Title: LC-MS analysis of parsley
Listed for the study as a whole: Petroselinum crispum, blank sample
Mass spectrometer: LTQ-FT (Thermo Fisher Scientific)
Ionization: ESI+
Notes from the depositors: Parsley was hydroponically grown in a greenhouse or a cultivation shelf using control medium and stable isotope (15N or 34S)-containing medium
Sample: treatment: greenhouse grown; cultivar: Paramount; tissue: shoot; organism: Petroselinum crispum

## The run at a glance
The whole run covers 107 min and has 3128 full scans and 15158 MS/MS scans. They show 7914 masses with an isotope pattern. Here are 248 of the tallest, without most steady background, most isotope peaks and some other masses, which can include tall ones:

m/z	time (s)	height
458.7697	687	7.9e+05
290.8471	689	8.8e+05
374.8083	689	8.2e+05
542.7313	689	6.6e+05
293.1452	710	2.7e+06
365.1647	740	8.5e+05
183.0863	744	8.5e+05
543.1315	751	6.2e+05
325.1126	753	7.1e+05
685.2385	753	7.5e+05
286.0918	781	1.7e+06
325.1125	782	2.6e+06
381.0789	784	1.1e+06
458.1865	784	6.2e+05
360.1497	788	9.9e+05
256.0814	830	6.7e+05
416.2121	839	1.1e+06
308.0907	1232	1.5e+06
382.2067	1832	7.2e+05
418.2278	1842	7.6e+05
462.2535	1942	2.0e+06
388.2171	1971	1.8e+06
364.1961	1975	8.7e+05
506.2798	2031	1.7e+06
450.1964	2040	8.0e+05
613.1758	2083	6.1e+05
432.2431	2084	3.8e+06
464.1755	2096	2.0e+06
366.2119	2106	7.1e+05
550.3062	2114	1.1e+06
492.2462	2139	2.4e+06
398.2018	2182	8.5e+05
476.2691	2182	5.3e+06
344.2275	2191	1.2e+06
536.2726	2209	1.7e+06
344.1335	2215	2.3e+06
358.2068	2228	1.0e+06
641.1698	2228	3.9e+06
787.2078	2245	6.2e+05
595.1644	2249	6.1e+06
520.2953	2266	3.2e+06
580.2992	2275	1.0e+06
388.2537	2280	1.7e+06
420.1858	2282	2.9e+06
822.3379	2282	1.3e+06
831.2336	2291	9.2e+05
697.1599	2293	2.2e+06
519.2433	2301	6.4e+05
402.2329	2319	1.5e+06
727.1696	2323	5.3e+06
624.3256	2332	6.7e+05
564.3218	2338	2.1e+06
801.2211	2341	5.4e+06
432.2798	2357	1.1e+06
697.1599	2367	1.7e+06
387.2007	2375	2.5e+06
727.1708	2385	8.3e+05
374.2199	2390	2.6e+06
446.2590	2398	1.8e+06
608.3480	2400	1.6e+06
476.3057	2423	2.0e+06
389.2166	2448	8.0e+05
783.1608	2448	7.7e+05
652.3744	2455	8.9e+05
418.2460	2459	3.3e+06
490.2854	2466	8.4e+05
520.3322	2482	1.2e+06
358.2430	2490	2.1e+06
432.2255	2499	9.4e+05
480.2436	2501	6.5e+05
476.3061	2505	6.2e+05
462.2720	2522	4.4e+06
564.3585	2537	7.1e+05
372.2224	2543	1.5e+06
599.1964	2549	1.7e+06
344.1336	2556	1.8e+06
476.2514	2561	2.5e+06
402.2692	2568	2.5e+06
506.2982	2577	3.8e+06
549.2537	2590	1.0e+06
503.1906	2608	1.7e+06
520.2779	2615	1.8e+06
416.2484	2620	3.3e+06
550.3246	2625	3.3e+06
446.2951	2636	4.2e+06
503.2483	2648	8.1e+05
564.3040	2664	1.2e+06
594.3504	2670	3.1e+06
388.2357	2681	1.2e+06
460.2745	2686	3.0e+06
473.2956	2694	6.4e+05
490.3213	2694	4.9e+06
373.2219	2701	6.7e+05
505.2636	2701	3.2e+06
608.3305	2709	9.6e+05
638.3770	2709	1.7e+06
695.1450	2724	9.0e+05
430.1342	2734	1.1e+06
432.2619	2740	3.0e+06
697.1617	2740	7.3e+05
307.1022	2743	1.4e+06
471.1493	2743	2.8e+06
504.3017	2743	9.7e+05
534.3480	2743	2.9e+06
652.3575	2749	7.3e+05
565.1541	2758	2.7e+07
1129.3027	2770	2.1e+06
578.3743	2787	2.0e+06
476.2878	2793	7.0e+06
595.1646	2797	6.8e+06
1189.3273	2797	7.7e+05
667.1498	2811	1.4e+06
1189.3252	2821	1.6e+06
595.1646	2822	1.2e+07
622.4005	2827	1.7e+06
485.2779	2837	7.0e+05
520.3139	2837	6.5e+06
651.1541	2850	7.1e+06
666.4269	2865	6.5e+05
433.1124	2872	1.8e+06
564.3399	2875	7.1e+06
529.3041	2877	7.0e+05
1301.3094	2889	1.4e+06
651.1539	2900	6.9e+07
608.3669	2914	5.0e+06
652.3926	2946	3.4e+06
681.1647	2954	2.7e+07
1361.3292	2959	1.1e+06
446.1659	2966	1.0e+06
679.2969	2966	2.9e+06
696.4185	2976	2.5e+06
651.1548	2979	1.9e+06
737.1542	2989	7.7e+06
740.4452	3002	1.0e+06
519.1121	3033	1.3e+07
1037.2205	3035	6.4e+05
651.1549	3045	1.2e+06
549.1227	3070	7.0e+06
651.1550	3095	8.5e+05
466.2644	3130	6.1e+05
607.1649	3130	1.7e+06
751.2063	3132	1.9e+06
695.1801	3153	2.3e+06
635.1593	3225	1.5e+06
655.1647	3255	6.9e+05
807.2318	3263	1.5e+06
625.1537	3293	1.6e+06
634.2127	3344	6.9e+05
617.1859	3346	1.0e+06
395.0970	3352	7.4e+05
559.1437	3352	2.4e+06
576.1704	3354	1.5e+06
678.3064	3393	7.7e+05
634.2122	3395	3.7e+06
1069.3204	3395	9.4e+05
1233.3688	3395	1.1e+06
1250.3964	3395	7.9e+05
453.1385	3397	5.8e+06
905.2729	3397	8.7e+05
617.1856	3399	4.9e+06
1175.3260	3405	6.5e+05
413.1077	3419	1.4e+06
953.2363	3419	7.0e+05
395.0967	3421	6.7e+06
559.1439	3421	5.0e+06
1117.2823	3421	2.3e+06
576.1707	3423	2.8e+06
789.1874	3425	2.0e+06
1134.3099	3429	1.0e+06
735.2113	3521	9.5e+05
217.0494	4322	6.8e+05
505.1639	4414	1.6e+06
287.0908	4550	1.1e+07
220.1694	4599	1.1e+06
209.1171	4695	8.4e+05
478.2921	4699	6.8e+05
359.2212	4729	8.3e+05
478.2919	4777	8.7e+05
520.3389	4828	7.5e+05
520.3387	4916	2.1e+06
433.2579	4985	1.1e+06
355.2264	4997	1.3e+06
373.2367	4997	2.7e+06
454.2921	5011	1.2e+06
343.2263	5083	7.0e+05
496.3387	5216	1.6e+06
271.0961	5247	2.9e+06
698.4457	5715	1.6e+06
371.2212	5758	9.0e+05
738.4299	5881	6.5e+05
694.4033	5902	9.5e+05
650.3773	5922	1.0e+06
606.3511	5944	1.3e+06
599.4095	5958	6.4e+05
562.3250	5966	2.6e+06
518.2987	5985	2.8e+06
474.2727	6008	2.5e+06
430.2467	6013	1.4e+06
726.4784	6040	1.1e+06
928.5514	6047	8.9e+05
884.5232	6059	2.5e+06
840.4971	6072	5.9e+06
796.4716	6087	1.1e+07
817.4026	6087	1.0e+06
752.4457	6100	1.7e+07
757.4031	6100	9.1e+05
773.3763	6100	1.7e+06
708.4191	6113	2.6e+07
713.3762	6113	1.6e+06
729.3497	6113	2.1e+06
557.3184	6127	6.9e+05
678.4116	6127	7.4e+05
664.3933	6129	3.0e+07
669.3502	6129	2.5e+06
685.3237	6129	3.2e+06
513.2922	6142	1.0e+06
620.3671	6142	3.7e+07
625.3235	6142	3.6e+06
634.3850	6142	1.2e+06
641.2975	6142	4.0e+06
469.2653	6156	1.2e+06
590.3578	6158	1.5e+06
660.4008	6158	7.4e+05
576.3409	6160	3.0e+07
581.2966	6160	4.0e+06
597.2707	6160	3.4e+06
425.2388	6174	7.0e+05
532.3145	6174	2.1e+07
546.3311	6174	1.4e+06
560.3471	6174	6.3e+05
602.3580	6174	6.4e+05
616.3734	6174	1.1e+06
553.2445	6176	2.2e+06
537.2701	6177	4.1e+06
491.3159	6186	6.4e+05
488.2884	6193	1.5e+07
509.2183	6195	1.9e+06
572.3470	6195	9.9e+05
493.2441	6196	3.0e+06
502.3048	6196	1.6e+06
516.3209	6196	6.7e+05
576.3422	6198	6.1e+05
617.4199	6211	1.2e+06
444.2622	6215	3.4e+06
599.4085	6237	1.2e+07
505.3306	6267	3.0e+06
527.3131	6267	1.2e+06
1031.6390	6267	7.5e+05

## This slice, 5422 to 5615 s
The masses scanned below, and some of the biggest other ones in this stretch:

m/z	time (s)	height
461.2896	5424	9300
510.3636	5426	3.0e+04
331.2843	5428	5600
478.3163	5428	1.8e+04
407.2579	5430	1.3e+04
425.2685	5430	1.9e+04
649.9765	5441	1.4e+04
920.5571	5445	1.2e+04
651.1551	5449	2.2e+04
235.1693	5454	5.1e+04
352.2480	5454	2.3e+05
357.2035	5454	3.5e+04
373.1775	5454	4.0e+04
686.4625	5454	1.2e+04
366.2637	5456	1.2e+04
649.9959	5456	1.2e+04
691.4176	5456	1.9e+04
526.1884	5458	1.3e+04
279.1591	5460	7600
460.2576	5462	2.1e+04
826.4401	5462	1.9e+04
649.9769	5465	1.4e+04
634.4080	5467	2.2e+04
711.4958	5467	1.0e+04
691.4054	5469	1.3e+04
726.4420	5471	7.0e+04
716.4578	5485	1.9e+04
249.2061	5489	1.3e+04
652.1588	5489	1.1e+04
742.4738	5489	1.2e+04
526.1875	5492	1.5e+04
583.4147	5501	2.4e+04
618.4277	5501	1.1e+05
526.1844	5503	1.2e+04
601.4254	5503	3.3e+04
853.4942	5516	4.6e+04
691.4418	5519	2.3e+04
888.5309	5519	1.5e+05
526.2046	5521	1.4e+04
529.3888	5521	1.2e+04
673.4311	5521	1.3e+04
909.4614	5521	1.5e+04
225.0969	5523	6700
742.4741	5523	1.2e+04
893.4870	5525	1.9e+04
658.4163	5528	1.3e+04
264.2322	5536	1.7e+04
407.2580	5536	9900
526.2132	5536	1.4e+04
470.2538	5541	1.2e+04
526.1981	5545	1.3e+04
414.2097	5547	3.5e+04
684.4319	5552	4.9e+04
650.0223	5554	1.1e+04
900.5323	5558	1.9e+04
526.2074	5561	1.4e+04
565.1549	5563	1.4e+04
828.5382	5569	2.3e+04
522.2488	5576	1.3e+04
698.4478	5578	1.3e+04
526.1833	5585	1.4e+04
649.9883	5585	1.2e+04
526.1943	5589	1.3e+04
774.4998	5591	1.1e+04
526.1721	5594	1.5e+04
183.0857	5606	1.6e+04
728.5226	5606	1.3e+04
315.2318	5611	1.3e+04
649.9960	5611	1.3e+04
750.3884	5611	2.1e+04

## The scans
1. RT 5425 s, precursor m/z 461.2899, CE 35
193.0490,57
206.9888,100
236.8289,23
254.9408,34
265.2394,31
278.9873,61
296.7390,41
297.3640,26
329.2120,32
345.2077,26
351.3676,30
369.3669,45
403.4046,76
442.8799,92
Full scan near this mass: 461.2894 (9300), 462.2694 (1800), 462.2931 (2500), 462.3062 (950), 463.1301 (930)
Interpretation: Tentative composition C27H41O6+. Much of the strong signal is not assigned to this ion.

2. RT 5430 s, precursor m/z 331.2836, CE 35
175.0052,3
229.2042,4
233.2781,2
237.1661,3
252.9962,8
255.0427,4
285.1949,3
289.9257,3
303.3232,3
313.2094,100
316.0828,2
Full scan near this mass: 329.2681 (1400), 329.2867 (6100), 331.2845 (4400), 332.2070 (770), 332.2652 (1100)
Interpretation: Tentative composition C19H39O4+. This scan alone may not settle the call. Much of the strong signal is not assigned to this ion.

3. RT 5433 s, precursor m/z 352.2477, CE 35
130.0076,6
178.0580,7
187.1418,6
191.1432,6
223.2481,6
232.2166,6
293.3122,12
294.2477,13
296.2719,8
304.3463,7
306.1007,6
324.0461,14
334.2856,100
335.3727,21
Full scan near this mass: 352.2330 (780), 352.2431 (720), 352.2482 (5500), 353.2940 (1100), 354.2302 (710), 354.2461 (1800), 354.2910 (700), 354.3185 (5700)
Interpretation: Tentative composition C20H34NO4+. Much of the strong signal is not assigned to this ion.

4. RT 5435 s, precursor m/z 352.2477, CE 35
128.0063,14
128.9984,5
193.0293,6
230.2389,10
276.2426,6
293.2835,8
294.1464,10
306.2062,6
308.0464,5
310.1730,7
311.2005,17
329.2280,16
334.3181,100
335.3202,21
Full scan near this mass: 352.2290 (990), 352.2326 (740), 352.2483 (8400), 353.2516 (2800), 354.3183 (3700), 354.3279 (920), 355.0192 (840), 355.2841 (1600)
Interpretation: Tentative composition C20H34NO4+. This scan alone may not settle the call. Much of the strong signal is not assigned to this ion.

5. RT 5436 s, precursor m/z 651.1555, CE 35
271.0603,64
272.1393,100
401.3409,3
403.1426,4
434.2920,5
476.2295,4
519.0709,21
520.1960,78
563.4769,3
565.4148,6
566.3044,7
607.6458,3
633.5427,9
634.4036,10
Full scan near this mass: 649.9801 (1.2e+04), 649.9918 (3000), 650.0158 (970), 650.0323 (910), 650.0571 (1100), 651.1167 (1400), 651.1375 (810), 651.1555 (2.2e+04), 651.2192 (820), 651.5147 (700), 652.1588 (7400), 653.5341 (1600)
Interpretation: Tentative composition C29H31O17+.

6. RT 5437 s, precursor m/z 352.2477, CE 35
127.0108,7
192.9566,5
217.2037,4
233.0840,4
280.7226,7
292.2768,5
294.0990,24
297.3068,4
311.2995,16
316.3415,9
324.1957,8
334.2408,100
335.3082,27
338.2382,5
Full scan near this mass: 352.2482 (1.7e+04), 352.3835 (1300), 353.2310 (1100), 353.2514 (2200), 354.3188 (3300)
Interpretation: Tentative composition C20H34NO4+.

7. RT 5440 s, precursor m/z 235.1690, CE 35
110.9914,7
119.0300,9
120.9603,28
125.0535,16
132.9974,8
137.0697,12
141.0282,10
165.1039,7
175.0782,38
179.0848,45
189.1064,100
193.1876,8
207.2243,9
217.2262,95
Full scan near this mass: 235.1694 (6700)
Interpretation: Tentative composition C15H23O2+. This scan alone may not settle the call. Much of the strong signal is not assigned to this ion.

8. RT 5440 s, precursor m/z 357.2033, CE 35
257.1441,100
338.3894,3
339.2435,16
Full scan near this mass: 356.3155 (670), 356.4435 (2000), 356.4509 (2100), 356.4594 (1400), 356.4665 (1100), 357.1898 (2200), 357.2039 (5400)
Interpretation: Appears at about the same time as scan 3, and the two masses fit one molecule, C20H30O4, as [M+NH4]+ there and [M+Na]+ here. The ion is then C20H30NaO4+.

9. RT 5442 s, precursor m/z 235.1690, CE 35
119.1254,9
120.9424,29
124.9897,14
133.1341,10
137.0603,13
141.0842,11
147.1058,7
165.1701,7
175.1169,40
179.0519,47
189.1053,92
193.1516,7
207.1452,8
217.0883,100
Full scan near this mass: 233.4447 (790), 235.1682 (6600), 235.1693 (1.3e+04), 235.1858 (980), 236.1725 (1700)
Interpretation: Tentative composition C15H23O2+. This scan alone may not settle the call. Much of the strong signal is not assigned to this ion.

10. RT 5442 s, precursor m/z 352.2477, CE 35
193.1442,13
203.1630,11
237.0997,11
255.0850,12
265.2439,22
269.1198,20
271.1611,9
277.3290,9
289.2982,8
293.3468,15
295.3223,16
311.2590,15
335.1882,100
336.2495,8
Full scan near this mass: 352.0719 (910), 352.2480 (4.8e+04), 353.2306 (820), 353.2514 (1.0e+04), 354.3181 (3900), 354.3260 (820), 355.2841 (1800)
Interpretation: Tentative composition C20H34NO4+. Much of the strong signal is not assigned to this ion.

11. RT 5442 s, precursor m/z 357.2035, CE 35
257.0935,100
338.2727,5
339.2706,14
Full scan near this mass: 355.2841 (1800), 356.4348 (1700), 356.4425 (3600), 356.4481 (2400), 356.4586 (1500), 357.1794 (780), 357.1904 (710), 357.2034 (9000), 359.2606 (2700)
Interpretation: Appears at about the same time as scan 3, and the two masses fit one molecule, C20H30O4, as [M+NH4]+ there and [M+Na]+ here. That would make the ion C20H30NaO4+.

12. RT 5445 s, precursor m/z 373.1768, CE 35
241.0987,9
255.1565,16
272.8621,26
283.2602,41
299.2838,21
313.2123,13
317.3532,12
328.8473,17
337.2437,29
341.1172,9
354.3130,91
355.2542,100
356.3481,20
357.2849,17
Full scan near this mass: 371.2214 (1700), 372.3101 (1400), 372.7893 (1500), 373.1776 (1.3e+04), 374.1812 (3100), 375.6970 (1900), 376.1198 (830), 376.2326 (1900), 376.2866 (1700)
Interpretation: Comes out with scan 3, and together they fit one molecule, C20H30O4, as [M+NH4]+ there and [M+K]+ here. So this ion is probably C20H30KO4+.

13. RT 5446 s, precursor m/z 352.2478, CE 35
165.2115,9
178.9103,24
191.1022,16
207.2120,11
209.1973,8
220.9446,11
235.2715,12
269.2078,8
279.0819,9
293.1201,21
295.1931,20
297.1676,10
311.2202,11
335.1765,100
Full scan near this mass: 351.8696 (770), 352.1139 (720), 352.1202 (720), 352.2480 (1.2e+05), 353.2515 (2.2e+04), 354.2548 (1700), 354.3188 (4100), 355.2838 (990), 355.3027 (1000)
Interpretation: Tentative composition C20H34NO4+. This scan alone may not settle the call. Much of the strong signal is not assigned to this ion.

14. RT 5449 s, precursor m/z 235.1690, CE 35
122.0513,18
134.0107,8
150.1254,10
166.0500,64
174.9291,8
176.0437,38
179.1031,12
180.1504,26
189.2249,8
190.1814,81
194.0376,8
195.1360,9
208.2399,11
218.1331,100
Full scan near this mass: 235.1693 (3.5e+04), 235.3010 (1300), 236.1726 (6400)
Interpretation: Tentative composition C15H23O2+. This scan alone may not settle the call. Much of the strong signal is not assigned to this ion.

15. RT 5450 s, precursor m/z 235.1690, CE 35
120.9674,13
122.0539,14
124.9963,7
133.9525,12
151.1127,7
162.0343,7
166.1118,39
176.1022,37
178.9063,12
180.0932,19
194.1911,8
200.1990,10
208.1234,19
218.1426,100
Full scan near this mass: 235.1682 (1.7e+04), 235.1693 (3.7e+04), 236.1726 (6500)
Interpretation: Tentative composition C15H23O2+. This scan alone may not settle the call. Much of the strong signal is not assigned to this ion.

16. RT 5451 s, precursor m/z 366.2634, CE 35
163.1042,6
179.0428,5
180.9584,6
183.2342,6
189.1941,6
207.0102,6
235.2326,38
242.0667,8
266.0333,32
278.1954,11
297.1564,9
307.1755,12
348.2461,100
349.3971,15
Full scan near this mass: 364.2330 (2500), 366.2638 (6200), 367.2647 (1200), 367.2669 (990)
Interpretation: Tentative composition C21H36NO4+. Much of the strong signal is not assigned to this ion.

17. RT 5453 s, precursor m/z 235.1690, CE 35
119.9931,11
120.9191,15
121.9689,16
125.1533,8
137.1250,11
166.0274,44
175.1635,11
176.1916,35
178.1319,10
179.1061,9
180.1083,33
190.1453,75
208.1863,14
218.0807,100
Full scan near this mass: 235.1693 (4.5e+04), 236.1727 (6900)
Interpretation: Tentative composition C15H23O2+. This scan alone may not settle the call. Much of the strong signal is not assigned to this ion.

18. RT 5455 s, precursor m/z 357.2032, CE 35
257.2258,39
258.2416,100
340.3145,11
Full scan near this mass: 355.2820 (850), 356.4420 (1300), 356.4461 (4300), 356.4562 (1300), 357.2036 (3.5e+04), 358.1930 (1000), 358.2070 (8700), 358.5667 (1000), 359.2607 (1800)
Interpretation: This mass peaks at the same time as that of scan 3, and the two masses fit one molecule, C20H30O4, as [M+NH4]+ there and [M+Na]+ here. So this ion is probably C20H30NaO4+.

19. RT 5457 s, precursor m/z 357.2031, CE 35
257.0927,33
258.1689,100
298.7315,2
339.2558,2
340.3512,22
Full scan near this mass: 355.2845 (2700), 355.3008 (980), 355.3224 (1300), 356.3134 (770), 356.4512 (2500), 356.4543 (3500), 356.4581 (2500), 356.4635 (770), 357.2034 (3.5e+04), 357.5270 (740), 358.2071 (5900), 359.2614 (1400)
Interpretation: This mass peaks at the same time as that of scan 3, and the two masses fit one molecule, C20H30O4, as [M+NH4]+ there and [M+Na]+ here. So this ion is probably C20H30NaO4+.

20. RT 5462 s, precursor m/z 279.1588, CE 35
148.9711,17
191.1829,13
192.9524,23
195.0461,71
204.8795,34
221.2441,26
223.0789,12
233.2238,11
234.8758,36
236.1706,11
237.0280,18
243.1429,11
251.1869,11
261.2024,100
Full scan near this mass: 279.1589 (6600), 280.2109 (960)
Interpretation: Tentative composition C16H23O4+. Much of the strong signal is not assigned to this ion.

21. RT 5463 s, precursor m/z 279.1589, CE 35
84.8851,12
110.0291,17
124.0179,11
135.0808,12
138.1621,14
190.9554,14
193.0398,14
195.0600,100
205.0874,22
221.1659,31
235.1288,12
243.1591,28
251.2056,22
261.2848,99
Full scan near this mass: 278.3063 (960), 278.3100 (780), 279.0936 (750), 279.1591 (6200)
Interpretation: Tentative composition C16H23O4+. Much of the strong signal is not assigned to this ion.

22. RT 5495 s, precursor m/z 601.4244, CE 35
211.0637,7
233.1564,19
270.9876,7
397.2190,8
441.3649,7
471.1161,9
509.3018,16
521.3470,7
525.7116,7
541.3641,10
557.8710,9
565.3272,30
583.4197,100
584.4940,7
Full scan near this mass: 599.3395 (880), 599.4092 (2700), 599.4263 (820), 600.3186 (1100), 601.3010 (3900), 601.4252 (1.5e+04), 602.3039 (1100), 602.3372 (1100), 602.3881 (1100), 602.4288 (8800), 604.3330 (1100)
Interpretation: Tentative composition C40H57O4+.

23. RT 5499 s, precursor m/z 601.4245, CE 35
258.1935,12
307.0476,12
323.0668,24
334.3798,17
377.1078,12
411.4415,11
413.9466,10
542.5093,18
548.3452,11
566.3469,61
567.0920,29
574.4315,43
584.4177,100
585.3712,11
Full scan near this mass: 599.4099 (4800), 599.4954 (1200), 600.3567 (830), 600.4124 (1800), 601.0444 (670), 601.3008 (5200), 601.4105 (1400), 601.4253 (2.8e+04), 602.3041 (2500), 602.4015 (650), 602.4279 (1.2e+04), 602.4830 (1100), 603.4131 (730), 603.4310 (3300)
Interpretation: Tentative composition C40H57O4+. Much of the strong signal is not assigned to this ion.

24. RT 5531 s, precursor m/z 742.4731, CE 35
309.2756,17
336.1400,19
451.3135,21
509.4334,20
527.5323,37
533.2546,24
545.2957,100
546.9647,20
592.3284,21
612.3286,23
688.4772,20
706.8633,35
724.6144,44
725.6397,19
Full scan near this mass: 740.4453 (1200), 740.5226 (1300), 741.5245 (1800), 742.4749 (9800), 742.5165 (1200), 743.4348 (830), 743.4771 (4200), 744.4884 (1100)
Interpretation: Tentative composition C39H68NO12+. Much of the strong signal is not assigned to this ion.

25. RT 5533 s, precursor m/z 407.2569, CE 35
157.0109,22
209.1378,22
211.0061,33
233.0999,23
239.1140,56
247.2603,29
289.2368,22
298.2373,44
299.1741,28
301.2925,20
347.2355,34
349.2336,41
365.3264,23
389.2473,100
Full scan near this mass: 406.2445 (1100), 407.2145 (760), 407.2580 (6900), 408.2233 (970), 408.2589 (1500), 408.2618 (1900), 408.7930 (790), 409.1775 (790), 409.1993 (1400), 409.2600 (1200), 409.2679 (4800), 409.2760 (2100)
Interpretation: Neutral losses: H2O to 389.2473, C2H4O2 to 347.2355. No confident formula. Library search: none.

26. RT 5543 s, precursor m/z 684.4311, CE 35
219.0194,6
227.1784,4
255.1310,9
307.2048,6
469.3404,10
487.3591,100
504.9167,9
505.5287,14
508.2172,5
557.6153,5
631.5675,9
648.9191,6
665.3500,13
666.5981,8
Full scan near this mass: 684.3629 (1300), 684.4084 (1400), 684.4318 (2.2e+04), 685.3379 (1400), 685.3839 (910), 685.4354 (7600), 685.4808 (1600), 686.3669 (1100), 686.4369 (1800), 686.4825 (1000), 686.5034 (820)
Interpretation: Tentative composition C36H62NO11+. Confidence 0.54.
Peaks:
307.2048: C22H27O+
469.3404: C26H47NO6+•
487.3591: C34H47O2+

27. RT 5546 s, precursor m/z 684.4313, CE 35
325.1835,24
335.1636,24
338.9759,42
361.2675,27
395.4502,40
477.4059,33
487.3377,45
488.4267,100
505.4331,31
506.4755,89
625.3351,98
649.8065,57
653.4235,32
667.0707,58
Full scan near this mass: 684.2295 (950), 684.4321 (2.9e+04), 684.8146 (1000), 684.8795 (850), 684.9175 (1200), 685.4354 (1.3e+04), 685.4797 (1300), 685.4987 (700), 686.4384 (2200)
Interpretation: Tentative composition C36H62NO11+.

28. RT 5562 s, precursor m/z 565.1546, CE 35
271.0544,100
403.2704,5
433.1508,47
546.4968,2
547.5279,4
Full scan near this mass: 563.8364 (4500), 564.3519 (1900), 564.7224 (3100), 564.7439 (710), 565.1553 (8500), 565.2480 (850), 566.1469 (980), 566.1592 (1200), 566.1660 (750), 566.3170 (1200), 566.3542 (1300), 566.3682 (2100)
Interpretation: Tentative composition C26H29O14+. Confidence 0.63.
Peaks:
433.1508: C22H25O9+

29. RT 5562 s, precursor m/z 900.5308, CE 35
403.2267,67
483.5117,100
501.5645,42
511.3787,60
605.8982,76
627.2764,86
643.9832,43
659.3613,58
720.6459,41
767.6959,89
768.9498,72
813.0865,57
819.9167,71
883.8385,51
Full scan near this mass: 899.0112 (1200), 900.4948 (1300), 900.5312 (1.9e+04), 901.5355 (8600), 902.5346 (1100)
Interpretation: Tentative composition C46H78NO16+. Much of the strong signal is not assigned to this ion.

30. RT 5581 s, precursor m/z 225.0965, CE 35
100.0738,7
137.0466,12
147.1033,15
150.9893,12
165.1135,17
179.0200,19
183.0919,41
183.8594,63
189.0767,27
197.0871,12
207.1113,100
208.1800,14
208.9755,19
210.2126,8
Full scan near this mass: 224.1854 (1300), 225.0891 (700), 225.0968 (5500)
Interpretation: Neutral losses: 2 H2O to 189.0767. No confident formula. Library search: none.

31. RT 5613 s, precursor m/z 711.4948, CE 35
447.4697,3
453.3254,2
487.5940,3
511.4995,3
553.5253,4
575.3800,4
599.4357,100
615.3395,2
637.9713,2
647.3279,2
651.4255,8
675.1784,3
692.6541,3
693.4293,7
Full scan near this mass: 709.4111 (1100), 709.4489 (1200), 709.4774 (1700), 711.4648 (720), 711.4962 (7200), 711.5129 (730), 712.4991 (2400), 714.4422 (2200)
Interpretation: Tentative formulas, best first: C42H67N2O7+ 0.09. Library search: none.

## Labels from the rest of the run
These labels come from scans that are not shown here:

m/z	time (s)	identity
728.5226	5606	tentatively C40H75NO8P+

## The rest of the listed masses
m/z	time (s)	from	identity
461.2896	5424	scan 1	tentatively C27H41O6+ (the spectrum may be mixed)
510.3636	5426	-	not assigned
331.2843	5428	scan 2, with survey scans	probably an isotope peak of 329.2870, and not the ion that its scan alone suggests
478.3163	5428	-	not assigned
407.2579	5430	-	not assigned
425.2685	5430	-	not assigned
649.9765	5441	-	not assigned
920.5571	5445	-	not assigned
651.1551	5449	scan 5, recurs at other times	tentatively C29H31O17+ (perhaps background, or a peak's tail)
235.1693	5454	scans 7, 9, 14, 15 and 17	tentatively C15H23O2+ (the spectrum may be mixed)
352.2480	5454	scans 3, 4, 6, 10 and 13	tentatively C20H34NO4+ (the spectrum may be mixed), which with 357.2035, 373.1775, 691.4176 and 686.4625 fits [M+NH4]+ of C20H30O4
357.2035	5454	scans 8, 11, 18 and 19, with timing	probably [M+Na]+ of the molecule that gives 352.2480 (tentatively C20H30O4)
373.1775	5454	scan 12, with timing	probably [M+K]+ of the molecule that gives 352.2480 (tentatively C20H30O4)
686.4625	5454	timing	probably [2M+NH4]+ of the molecule that gives 352.2480 (tentatively C20H30O4)
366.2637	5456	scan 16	tentatively C21H36NO4+ (the spectrum may be mixed)
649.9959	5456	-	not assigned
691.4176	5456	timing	probably [2M+Na]+ of the molecule that gives 352.2480 (tentatively C20H30O4)
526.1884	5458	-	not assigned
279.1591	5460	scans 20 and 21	tentatively C16H23O4+ (the spectrum may be mixed)
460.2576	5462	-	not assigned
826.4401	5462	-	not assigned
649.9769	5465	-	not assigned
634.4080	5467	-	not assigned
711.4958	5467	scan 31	not assigned
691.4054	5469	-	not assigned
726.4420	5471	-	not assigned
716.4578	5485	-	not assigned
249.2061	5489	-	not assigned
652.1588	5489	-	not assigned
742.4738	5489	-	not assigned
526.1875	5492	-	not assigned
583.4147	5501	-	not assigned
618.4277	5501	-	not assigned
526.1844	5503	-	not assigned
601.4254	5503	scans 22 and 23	tentatively C40H57O4+
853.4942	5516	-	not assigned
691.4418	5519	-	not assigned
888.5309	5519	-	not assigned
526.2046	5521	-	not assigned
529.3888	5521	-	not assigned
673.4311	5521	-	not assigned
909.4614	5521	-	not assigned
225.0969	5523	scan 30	not assigned
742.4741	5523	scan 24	tentatively C39H68NO12+ (the spectrum may be mixed)
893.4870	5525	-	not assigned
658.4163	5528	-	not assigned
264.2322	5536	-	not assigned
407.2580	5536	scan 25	not assigned
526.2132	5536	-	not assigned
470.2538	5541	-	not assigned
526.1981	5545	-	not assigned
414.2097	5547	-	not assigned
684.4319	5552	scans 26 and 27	tentatively C36H62NO11+
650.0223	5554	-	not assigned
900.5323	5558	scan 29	tentatively C46H78NO16+ (the spectrum may be mixed)
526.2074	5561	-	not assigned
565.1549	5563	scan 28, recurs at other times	tentatively C26H29O14+ (perhaps background, or a peak's tail)
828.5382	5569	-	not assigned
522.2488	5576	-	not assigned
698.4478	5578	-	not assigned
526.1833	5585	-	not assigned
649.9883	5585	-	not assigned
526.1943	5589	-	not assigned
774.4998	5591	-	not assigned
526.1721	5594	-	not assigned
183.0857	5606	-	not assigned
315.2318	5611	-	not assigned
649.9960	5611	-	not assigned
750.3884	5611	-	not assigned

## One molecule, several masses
- At 5454 s, 5 masses probably come from one molecule, C20H30O4: 352.2480 [M+NH4]+, 357.2035 [M+Na]+, 373.1775 [M+K]+, 691.4176 [2M+Na]+ and 686.4625 [2M+NH4]+.